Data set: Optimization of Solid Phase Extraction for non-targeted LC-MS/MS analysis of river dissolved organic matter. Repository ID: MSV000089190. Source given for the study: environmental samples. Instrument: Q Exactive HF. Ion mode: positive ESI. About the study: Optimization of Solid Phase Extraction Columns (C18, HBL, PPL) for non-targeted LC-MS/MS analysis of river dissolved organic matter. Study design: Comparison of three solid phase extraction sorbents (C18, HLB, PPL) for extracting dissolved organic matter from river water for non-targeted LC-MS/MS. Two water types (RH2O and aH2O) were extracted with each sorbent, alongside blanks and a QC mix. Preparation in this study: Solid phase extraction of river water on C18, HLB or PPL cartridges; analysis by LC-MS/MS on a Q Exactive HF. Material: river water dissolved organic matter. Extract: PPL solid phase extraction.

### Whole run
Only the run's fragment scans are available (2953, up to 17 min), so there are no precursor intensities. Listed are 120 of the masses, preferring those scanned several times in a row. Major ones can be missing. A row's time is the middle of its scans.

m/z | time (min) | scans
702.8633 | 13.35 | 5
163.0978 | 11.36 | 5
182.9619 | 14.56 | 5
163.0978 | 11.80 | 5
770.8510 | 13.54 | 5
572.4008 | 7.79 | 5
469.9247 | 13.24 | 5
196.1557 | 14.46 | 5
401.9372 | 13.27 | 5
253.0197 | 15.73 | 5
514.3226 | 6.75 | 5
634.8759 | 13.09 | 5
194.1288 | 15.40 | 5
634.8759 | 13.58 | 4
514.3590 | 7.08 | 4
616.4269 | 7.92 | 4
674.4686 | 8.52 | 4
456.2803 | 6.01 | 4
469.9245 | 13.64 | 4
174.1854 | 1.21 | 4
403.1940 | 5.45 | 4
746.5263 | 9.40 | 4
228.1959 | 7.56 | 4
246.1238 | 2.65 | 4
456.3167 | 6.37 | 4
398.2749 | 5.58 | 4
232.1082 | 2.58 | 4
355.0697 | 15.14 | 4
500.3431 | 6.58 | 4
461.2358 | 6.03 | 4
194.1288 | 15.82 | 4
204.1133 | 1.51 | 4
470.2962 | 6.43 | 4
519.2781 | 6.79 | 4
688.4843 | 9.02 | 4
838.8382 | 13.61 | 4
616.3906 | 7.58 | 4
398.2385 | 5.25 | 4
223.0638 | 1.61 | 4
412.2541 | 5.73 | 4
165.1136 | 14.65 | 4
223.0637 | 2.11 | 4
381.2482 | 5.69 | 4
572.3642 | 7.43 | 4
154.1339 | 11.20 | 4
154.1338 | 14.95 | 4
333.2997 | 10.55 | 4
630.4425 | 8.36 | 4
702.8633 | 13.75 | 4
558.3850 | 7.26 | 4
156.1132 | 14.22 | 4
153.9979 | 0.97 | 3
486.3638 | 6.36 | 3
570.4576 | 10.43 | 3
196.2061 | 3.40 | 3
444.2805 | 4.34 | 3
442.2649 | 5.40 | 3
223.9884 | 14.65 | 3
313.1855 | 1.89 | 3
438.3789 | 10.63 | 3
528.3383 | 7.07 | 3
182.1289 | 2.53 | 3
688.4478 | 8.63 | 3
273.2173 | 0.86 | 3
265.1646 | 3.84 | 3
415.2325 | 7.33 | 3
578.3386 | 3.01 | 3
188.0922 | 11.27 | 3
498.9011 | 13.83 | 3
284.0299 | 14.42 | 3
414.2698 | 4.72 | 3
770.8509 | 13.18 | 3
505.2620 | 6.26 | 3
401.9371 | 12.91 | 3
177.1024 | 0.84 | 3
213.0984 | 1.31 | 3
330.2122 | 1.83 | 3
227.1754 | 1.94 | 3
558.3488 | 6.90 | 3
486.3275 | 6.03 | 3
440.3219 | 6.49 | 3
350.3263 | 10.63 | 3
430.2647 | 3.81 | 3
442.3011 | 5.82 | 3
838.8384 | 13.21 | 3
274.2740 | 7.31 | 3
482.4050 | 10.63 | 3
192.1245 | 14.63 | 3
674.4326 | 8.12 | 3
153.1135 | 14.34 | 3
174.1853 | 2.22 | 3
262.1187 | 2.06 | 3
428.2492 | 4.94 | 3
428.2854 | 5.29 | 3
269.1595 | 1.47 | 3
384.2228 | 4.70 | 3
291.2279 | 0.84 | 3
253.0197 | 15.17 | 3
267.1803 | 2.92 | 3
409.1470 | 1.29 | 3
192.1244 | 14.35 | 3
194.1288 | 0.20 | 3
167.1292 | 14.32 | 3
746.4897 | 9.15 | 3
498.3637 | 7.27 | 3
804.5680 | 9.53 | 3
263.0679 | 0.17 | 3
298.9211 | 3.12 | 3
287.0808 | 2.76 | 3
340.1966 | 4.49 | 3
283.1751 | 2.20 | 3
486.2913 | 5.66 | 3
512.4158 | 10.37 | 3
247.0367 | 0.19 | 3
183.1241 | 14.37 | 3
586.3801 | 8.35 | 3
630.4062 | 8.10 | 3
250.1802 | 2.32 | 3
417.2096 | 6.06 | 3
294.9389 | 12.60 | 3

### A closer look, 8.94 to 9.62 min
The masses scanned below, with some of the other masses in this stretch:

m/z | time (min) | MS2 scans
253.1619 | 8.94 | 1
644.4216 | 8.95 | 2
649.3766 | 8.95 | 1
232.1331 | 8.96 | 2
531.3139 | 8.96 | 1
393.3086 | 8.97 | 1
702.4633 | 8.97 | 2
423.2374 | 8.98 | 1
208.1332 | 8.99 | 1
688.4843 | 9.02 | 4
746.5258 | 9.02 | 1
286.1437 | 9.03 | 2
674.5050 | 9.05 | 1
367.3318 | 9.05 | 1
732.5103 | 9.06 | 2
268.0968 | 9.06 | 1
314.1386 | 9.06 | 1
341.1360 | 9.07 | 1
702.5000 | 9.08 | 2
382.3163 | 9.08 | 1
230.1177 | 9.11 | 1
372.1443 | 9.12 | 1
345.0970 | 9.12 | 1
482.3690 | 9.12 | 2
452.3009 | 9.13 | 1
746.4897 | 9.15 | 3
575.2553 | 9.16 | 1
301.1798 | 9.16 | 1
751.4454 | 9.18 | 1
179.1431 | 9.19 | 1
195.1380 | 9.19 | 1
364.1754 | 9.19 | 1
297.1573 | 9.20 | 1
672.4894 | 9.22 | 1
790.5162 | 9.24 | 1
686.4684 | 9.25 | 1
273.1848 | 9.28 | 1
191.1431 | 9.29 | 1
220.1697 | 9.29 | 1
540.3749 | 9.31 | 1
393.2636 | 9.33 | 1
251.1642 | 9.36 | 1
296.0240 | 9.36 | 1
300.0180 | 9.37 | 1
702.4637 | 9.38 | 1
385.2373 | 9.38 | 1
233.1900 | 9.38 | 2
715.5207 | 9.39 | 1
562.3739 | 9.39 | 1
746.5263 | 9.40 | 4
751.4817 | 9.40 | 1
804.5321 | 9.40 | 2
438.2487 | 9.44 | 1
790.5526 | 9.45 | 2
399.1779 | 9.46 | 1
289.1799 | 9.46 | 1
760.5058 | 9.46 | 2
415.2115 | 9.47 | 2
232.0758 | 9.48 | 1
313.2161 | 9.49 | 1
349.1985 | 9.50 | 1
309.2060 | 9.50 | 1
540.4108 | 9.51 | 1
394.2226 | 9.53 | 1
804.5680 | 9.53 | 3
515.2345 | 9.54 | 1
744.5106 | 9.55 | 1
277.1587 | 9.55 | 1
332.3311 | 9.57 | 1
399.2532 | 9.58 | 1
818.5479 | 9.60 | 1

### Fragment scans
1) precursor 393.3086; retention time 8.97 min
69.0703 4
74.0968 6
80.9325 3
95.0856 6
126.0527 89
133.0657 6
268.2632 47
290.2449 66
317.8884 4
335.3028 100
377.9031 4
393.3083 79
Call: [M+Na]+ of C21H42N2O3; probably Myristamidopropyl betaine, CCCCCCCCCCCCCC(=O)NCCC[N+](C)(C)CC(=O)[O-] or a near isomer.
Peak formulas, by exact mass: 69.0703 = C5H9+; 74.0968 = C4H12N+; 95.0856 = C7H11+; 126.0527 = C4H9NNaO2+; 133.0657 = C9H9O+; 268.2632 = C17H34NO+ loss of C4H8NNaO2; 290.2449 = C17H33NNaO+ loss of C4H9NO2; 335.3028 = C19H40N2NaO+ loss of C2H2O2; 393.3083 = precursor

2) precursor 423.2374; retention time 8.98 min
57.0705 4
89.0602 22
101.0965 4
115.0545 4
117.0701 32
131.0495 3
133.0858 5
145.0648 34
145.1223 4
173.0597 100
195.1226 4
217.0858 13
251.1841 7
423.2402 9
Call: Best ion formula, uncertain: C23H35O7+.
Peak formulas, by exact mass: 57.0705 = C4H9+; 89.0602 = C4H9O2+; 101.0965 = C6H13O+; 115.0545 = C9H7+; 117.0701 = C9H9+; 133.0858 = C6H13O3+; 145.0648 = C10H9O+; 145.1223 = C8H17O2+; 173.0597 = C11H9O2+; 217.0858 = C13H13O3+; 423.2402 = precursor

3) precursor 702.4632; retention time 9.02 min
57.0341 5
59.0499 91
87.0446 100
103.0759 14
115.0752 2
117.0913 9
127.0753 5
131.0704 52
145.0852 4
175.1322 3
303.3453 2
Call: C33H68NO14+; most likely C33H64O14 as [M+NH4]+. No structure assigned.
Peak formulas, by exact mass: 57.0341 = C3H5O+; 59.0499 = C3H7O+; 87.0446 = C4H7O2+; 103.0759 = C5H11O2+; 117.0913 = C6H13O2+; 127.0753 = C7H11O2+; 131.0704 = C6H11O3+; 145.0852 = C7H13O3+

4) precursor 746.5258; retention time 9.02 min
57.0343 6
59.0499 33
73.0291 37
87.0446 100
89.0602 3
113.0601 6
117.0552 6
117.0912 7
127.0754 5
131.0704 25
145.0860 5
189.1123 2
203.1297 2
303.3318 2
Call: Small ions: 145.0860 C7H13O3+, 131.0704 C6H11O3+, 127.0754 C7H11O2+, 117.0912 C6H13O2+, 117.0552 C5H9O3+, 113.0601 C6H9O2+, 87.0446 C4H7O2+. No formula scored well. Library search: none.

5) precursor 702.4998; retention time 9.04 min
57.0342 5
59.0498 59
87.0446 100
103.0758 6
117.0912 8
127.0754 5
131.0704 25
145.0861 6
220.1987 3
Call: C34H72NO13+; most likely C34H68O13 as [M+NH4]+. No structure assigned.
Peak formulas, by exact mass: 57.0342 = C3H5O+; 59.0498 = C3H7O+; 87.0446 = C4H7O2+; 103.0758 = C5H11O2+; 117.0912 = C6H13O2+; 127.0754 = C7H11O2+; 131.0704 = C6H11O3+; 145.0861 = C7H13O3+

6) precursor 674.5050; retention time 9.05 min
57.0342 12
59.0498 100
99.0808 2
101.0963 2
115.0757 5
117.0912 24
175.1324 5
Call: Likely PPG (11), CC(O)COC(C)COC(C)COC(C)COC(C)COC(C)COC(C)COC(C)COC(C)COC(C)COC(C)CO (C33H68O12, [M+NH4]+). Likely class: Organooxygen compounds.
Ranked candidates for C33H68O12 [M+NH4]+: PPG (11), CC(O)COC(C)COC(C)COC(C)COC(C)COC(C)COC(C)COC(C)COC(C)COC(C)COC(C)CO, p=86%; not listed, p=14%
Peak formulas, by exact mass: 57.0342 = C3H5O+; 59.0498 = C3H7O+; 115.0757 = C6H11O2+; 117.0912 = C6H13O2+; 175.1324 = C9H19O3+

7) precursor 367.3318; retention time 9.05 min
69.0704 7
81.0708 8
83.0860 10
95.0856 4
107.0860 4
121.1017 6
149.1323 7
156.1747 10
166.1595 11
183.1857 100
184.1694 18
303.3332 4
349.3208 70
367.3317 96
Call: Likely 1,13-diazacyclotetracosane-2,14-dione, O=C1CCCCCCCCCCNC(=O)CCCCCCCCCCN1 (C22H42N2O2, [M+H]+).
Ranked candidates for C22H42N2O2 [M+H]+: 1,13-diazacyclotetracosane-2,14-dione, O=C1CCCCCCCCCCNC(=O)CCCCCCCCCCN1, p=76%; not listed, p=24%
Peak formulas, by exact mass: 69.0704 = C5H9+; 81.0708 = C6H9+; 83.0860 = C6H11+; 95.0856 = C7H11+; 107.0860 = C8H11+; 121.1017 = C9H13+; 149.1323 = C11H17+; 156.1747 = C10H22N+; 166.1595 = C11H20N+; 183.1857 = C11H23N2+ loss of C11H20O2; 184.1694 = C11H22NO+ loss of C11H21NO; 349.3208 = C22H41N2O+ loss of H2O; 367.3317 = precursor

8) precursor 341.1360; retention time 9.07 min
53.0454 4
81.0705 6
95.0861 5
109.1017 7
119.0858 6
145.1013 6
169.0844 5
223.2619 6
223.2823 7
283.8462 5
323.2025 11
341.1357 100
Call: Best ion formula, uncertain: C18H22NaO5+. Another ion of the same compound would help confirm this.
Peak formulas, by exact mass: 81.0705 = C6H9+; 95.0861 = C7H11+; 109.1017 = C8H13+; 119.0858 = C9H11+; 145.1013 = C11H13+ loss of C7H9NaO5; 169.0844 = C7H14NaO3+ loss of C11H8O2; 341.1357 = precursor

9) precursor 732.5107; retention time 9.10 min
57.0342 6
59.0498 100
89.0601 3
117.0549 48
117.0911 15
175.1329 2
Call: Best ion formula, uncertain: C35H74NO14+.
Ranked candidates for C35H70O14 [M+NH4]+: CC(O)COC(C)COC(C)COC(C)COC(C)COC(C)COC(C)COC(C)COC(C)COC(C)COC(C)COCC(=O)O (in silico), p=10%; not listed, p=90%
Peak formulas, by exact mass: 57.0342 = C3H5O+; 59.0498 = C3H7O+; 117.0549 = C5H9O3+; 117.0911 = C6H13O2+

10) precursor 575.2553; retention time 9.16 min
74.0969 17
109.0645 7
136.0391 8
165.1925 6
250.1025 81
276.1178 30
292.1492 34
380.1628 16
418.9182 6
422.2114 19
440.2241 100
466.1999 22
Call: [M+H]+ of C33H35FN2O6; probably para-Hydroxyatorvastatin, CC(C)c1c(C(=O)Nc2ccc(O)cc2)c(-c2ccccc2)c(-c2ccc(F)cc2)n1CCC(O)CC(O)CC(=O)O or a near isomer.
Ranked candidates for C33H35FN2O6 [M+H]+: para-Hydroxyatorvastatin, CC(C)c1c(C(=O)Nc2ccc(O)cc2)c(-c2ccccc2)c(-c2ccc(F)cc2)n1CCC(O)CC(O)CC(=O)O, p=22%; ortho-Hydroxyatorvastatin, CC(C)c1c(C(=O)Nc2ccccc2O)c(-c2ccccc2)c(-c2ccc(F)cc2)n1CCC(O)CC(O)CC(=O)O, p=22%; CC(C)c1c(C(=O)Nc2cccc(O)c2)c(-c2ccccc2)c(-c2ccc(F)cc2)n1CCC(O)CC(O)CC(=O)O, p=3%; not listed, p=53%
Peak formulas, by exact mass: 74.0969 = C4H12N+; 109.0645 = C7H9O+; 136.0391 = C7H6NO2+; 250.1025 = C17H13FN+; 276.1178 = C19H15FN+; 292.1492 = C20H19FN+; 422.2114 = C29H28NO2+ loss of C4H8FNO4; 440.2241 = C26H31FNO4+ loss of C7H5NO2

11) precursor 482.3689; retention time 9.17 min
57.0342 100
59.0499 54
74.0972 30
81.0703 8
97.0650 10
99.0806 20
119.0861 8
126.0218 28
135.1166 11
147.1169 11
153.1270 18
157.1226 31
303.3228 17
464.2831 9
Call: Best ion formula, uncertain: C24H52NO8+.
Peak formulas, by exact mass: 57.0342 = C3H5O+; 59.0499 = C3H7O+; 81.0703 = C6H9+; 97.0650 = C6H9O+; 99.0806 = C6H11O+; 119.0861 = C9H11+; 135.1166 = C10H15+; 147.1169 = C11H15+; 153.1270 = C10H17O+; 157.1226 = C9H17O2+

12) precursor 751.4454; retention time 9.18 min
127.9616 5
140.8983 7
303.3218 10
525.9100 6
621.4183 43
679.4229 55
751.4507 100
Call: Candidate ion formulas, none certain: C35H68NaO15+ 0.13. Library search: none.

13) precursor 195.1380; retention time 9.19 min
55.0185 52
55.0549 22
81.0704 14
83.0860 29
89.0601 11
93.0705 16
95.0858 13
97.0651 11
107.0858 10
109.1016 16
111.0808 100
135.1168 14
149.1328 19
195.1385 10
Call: C12H19O2+; most likely C12H18O2 as [M+H]+. No structure assigned.
Peak formulas, by exact mass: 55.0185 = C3H3O+ loss of C9H16O; 55.0549 = C4H7+ loss of C8H12O2; 81.0704 = C6H9+ loss of C6H10O2; 83.0860 = C6H11+ loss of C6H8O2; 93.0705 = C7H9+ loss of C5H10O2; 95.0858 = C7H11+ loss of C5H8O2; 97.0651 = C6H9O+ loss of C6H10O; 107.0858 = C8H11+ loss of C4H8O2; 109.1016 = C8H13+ loss of C4H6O2; 111.0808 = C7H11O+ loss of C5H8O; 135.1168 = C10H15+ loss of C2H4O2; 149.1328 = C11H17+ loss of CH2O2; 195.1385 = precursor

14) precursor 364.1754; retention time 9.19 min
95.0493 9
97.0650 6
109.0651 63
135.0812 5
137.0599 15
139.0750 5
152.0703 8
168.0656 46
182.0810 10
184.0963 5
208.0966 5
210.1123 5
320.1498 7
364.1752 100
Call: C19H26NO6+; most likely C19H25NO6 as [M+H]+. No structure assigned.
Peak formulas, by exact mass: 95.0493 = C6H7O+; 97.0650 = C6H9O+; 109.0651 = C7H9O+; 135.0812 = C9H11O+; 137.0599 = C8H9O2+; 139.0750 = C8H11O2+; 152.0703 = C8H10NO2+; 168.0656 = C8H10NO3+ loss of C11H16O3; 182.0810 = C9H12NO3+ loss of C10H14O3; 184.0963 = C9H14NO3+ loss of C10H12O3; 208.0966 = C11H14NO3+ loss of C8H12O3; 210.1123 = C11H16NO3+ loss of C8H10O3; 320.1498 = C17H22NO5+ loss of C2H4O; 364.1752 = precursor

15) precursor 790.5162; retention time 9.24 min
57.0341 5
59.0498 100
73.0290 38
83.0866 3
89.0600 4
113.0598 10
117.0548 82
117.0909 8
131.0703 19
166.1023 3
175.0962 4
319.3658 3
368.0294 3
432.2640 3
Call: Small ions: 131.0703 C6H11O3+, 117.0909 C6H13O2+, 117.0548 C5H9O3+, 113.0598 C6H9O2+. No formula scored well. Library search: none.

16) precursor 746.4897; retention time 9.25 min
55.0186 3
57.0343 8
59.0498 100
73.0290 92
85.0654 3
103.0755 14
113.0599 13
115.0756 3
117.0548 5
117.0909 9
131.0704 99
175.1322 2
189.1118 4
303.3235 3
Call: Best ion formula, uncertain: C35H72NO15+.
Peak formulas, by exact mass: 57.0343 = C3H5O+; 59.0498 = C3H7O+; 73.0290 = C3H5O2+; 103.0755 = C5H11O2+; 113.0599 = C6H9O2+; 117.0548 = C5H9O3+; 117.0909 = C6H13O2+; 131.0704 = C6H11O3+; 189.1118 = C9H17O4+

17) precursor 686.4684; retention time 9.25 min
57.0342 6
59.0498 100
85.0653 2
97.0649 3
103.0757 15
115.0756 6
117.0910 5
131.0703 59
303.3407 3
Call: C33H68NO13+; most likely C33H64O13 as [M+NH4]+. No structure assigned.
Peak formulas, by exact mass: 57.0342 = C3H5O+; 59.0498 = C3H7O+; 103.0757 = C5H11O2+; 115.0756 = C6H11O2+; 117.0910 = C6H13O2+; 131.0703 = C6H11O3+

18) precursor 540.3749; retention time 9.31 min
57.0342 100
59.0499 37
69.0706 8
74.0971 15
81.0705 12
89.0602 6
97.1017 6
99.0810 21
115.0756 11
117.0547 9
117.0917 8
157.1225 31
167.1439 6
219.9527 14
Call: Small ions: 157.1225 C9H17O2+, 117.0547 C5H9O3+, 115.0756 C6H11O2+, 99.0810 C6H11O+, 97.1017 C7H13+, 89.0602 C4H9O2+. No formula scored well. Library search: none.

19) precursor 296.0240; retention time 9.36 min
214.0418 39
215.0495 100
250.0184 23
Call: Likely Diclofenac, O=C(O)Cc1ccccc1Nc1c(Cl)cccc1Cl (C14H11Cl2NO2, [M+H]+). Likely class: Benzene and substituted derivatives.
Ranked candidates for C14H11Cl2NO2 [M+H]+: Diclofenac, O=C(O)Cc1ccccc1Nc1c(Cl)cccc1Cl, p=80%; 2-[3-amino-2-(2,6-dichlorophenyl)phenyl]acetic acid, Nc1cccc(CC(=O)O)c1-c1c(Cl)cccc1Cl, p=5%; not listed, p=15%
Peak formulas, by exact mass: 214.0418 = C13H9ClN+ loss of CH3ClO2; 215.0495 = C13H10ClN+•; 250.0184 = C13H10Cl2N+ loss of CH2O2

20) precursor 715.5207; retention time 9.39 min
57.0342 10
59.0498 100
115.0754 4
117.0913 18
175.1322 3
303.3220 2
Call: Likely PPG (12), CC(O)COC(C)COC(C)COC(C)COC(C)COC(C)COC(C)COC(C)COC(C)COC(C)COC(C)COC(C)CO (C36H74O13, [M+H]+).
Ranked candidates for C36H74O13 [M+H]+: PPG (12), CC(O)COC(C)COC(C)COC(C)COC(C)COC(C)COC(C)COC(C)COC(C)COC(C)COC(C)COC(C)CO, p=88%; not listed, p=12%
Peak formulas, by exact mass: 57.0342 = C3H5O+; 59.0498 = C3H7O+; 117.0913 = C6H13O2+

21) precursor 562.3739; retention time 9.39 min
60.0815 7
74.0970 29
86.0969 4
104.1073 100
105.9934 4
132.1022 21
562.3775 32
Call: [M+H]+ of C32H51NO7; probably LDGCC 22:6, CCC=CCC=CCC=CCC=CCC=CCC=CCCC(=O)OCC(O)COC(OCC[N+](C)(C)C)C(=O)[O-] or a near isomer.
Ranked candidates for C32H51NO7 [M+H]+: LDGCC 22:6, CCC=CCC=CCC=CCC=CCC=CCC=CCCC(=O)OCC(O)COC(OCC[N+](C)(C)C)C(=O)[O-], p=47%; CCC=CCC=CCC=CCC=CCC=CCC=CCCC(=O)OC(CO)COC(OCC[N+](C)(C)C)C(=O)[O-] (in silico), p=4%; not listed, p=49%
Peak formulas, by exact mass: 60.0815 = C3H10N+; 74.0970 = C4H12N+; 86.0969 = C5H12N+; 104.1073 = C5H14NO+; 132.1022 = C6H14NO2+; 562.3775 = precursor

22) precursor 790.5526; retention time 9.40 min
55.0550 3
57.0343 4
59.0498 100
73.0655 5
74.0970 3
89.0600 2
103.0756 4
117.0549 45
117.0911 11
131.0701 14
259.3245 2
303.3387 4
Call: Small ions: 131.0701 C6H11O3+, 117.0911 C6H13O2+, 117.0549 C5H9O3+. No formula scored well. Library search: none.

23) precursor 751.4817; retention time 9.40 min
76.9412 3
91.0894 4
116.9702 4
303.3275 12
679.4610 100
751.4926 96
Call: C36H72NaO14+; most likely C36H72O14 as [M+Na]+. No structure assigned. Another ion of the same compound would help confirm this.
Peak formulas, by exact mass: 679.4610 = C33H68NaO12+ loss of C3H4O2

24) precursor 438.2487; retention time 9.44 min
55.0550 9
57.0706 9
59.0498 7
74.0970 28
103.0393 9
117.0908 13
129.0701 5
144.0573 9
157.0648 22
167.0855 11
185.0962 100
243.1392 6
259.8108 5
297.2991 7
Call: Best ion formula, uncertain: C23H36NO7+.
Peak formulas, by exact mass: 55.0550 = C4H7+; 57.0706 = C4H9+; 59.0498 = C3H7O+; 103.0393 = C4H7O3+; 117.0908 = C6H13O2+; 129.0701 = C10H9+; 157.0648 = C11H9O+; 167.0855 = C13H11+; 185.0962 = C13H13O+; 243.1392 = C16H19O2+ loss of C7H17NO5

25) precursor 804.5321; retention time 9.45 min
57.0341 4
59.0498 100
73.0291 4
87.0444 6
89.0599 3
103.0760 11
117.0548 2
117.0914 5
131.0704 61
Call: Small ions: 131.0704 C6H11O3+, 117.0914 C6H13O2+, 103.0760 C5H11O2+, 87.0444 C4H7O2+. No formula scored well. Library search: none.

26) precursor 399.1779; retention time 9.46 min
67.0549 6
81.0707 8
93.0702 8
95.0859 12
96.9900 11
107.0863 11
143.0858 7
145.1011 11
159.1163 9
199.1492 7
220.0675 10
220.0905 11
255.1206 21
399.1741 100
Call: Small ions: 145.1011 C11H13+, 143.0858 C11H11+, 95.0859 C7H11+, 93.0702 C7H9+. No formula scored well. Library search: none.

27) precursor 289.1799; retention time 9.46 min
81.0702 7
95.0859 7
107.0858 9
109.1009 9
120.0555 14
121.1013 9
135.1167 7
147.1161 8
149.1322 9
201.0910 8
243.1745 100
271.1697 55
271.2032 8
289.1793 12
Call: Composition C18H25O3+; not identified further. This scan alone may not settle the call.
Peak formulas, by exact mass: 81.0702 = C6H9+; 95.0859 = C7H11+ loss of C11H14O3; 107.0858 = C8H11+ loss of C10H14O3; 109.1009 = C8H13+ loss of C10H12O3; 121.1013 = C9H13+ loss of C9H12O3; 135.1167 = C10H15+ loss of C8H10O3; 147.1161 = C11H15+ loss of C7H10O3; 149.1322 = C11H17+ loss of C7H8O3; 201.0910 = C13H13O2+ loss of C5H12O; 243.1745 = C17H23O+ loss of CH2O2; 271.1697 = C18H23O2+ loss of H2O; 289.1793 = precursor

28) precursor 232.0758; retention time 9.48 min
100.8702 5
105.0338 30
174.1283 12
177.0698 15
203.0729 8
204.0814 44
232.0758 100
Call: Likely 2-Cyano-3,3-diphenylacrylic acid, N#CC(C(=O)O)=C(c1ccccc1)c1ccccc1 (C16H11NO2, [M+H-H2O]+).
Ranked candidates for C16H11NO2 [M+H-H2O]+: 2-Cyano-3,3-diphenylacrylic acid, N#CC(C(=O)O)=C(c1ccccc1)c1ccccc1, p=78%; not listed, p=22%
Peak formulas, by exact mass: 105.0338 = C7H5O+ loss of C9H5N; 177.0698 = C14H9+ loss of C2HNO; 203.0729 = C15H9N+•; 204.0814 = C15H10N+ loss of CO; 232.0758 = precursor

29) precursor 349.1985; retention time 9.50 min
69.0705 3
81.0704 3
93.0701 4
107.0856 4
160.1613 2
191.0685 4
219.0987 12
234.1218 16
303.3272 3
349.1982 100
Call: Best ion formula, uncertain: C18H30NaO5+. Another ion of the same compound would help confirm this.
Peak formulas, by exact mass: 69.0705 = C5H9+; 81.0704 = C6H9+; 93.0701 = C7H9+; 107.0856 = C8H11+; 191.0685 = C9H12NaO3+ loss of C9H18O2; 219.0987 = C11H16NaO3+ loss of C7H14O2; 349.1982 = precursor

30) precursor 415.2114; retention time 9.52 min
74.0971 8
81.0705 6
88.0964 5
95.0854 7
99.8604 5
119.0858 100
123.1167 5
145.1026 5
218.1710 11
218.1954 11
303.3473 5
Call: Best ion formula, uncertain: C24H31O6+.
Peak formulas, by exact mass: 81.0705 = C6H9+; 95.0854 = C7H11+; 119.0858 = C9H11+; 123.1167 = C9H15+

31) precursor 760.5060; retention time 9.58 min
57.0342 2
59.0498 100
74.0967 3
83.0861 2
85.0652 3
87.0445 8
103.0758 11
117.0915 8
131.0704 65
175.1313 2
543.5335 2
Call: Best ion formula, uncertain: C36H74NO15+. The call may need more than this one scan.
Peak formulas, by exact mass: 59.0498 = C3H7O+; 87.0445 = C4H7O2+; 103.0758 = C5H11O2+; 117.0915 = C6H13O2+; 131.0704 = C6H11O3+

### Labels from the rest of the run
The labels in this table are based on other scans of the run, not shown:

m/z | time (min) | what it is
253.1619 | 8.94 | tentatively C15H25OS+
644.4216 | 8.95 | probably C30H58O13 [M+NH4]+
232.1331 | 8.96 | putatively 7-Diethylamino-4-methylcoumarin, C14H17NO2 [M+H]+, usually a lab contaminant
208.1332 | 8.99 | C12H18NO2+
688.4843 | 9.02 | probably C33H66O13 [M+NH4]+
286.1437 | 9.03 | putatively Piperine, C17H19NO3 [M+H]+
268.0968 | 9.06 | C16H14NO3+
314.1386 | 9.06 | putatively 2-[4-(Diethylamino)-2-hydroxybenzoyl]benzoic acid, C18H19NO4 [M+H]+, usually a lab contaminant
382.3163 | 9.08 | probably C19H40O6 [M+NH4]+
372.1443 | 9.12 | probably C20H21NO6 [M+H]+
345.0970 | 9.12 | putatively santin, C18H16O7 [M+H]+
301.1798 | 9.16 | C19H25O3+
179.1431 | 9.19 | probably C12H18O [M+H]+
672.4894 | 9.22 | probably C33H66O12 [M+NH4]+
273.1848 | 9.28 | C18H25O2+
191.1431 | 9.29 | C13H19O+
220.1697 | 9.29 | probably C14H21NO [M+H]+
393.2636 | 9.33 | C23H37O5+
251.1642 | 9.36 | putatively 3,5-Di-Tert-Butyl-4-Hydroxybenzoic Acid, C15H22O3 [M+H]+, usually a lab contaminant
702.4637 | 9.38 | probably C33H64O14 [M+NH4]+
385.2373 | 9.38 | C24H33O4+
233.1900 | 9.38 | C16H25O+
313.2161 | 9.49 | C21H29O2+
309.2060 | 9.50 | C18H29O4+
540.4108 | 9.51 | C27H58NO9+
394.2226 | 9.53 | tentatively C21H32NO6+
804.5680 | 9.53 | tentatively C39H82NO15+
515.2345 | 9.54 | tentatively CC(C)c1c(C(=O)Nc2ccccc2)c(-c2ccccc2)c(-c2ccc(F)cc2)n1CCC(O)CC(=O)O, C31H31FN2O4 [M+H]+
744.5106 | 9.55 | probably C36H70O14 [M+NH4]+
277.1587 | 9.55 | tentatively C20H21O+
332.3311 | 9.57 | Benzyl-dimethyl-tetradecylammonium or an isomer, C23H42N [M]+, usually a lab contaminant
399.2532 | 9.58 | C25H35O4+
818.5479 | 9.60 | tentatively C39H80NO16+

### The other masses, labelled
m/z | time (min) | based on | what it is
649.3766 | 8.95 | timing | probably [M+Na]+ of the molecule that gives 644.4216 (C30H58O13)
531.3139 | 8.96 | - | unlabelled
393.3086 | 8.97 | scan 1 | likely Myristamidopropyl betaine or an isomer, C21H42N2O3 [M+Na]+, usually a lab contaminant
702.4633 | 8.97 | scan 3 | probably C33H64O14 [M+NH4]+
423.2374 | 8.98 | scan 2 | tentatively C23H35O7+
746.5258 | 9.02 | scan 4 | unlabelled
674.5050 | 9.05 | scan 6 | likely PPG (11), C33H68O12 [M+NH4]+, usually a lab contaminant
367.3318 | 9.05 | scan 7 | likely 1,13-diazacyclotetracosane-2,14-dione, C22H42N2O2 [M+H]+, usually a lab contaminant
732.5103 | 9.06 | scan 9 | tentatively C35H74NO14+
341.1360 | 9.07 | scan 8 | tentatively C18H22NaO5+
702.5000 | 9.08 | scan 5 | probably C34H68O13 [M+NH4]+
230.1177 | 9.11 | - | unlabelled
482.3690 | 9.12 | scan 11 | tentatively C24H52NO8+
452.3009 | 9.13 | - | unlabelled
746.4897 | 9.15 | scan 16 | tentatively C35H72NO15+
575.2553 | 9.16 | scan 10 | likely para-Hydroxyatorvastatin or an isomer, C33H35FN2O6 [M+H]+
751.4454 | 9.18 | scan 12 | unlabelled
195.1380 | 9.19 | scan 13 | probably C12H18O2 [M+H]+
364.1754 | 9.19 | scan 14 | probably C19H25NO6 [M+H]+
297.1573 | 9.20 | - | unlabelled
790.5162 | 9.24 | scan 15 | unlabelled
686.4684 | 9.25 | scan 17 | probably C33H64O13 [M+NH4]+
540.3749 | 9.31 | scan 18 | unlabelled
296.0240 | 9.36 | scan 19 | likely Diclofenac, C14H11Cl2NO2 [M+H]+
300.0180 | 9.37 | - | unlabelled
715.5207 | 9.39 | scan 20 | likely PPG (12), C36H74O13 [M+H]+, usually a lab contaminant
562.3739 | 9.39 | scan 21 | likely LDGCC 22:6 or an isomer, C32H51NO7 [M+H]+
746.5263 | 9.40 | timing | probably [M+NH4]+ of the molecule that gives 751.4817 (C36H72O14)
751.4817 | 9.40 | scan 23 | probably C36H72O14 [M+Na]+
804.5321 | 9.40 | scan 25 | unlabelled
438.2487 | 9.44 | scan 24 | tentatively C23H36NO7+
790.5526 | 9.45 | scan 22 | unlabelled
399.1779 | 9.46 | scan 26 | unlabelled
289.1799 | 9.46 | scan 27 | probably C18H25O3+
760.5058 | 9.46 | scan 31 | tentatively C36H74NO15+
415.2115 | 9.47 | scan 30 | tentatively C24H31O6+
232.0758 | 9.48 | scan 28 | likely 2-Cyano-3,3-diphenylacrylic acid, C16H11NO2 [M+H-H2O]+
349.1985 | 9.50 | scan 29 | tentatively C18H30NaO5+

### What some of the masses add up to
- At 8.95 min, 2 masses probably come from one molecule, C30H58O13: 644.4216 [M+NH4]+ and 649.3766 [M+Na]+.
- At 9.40 min, 2 masses probably come from one molecule, C36H72O14: 751.4817 [M+Na]+ and 746.5263 [M+NH4]+.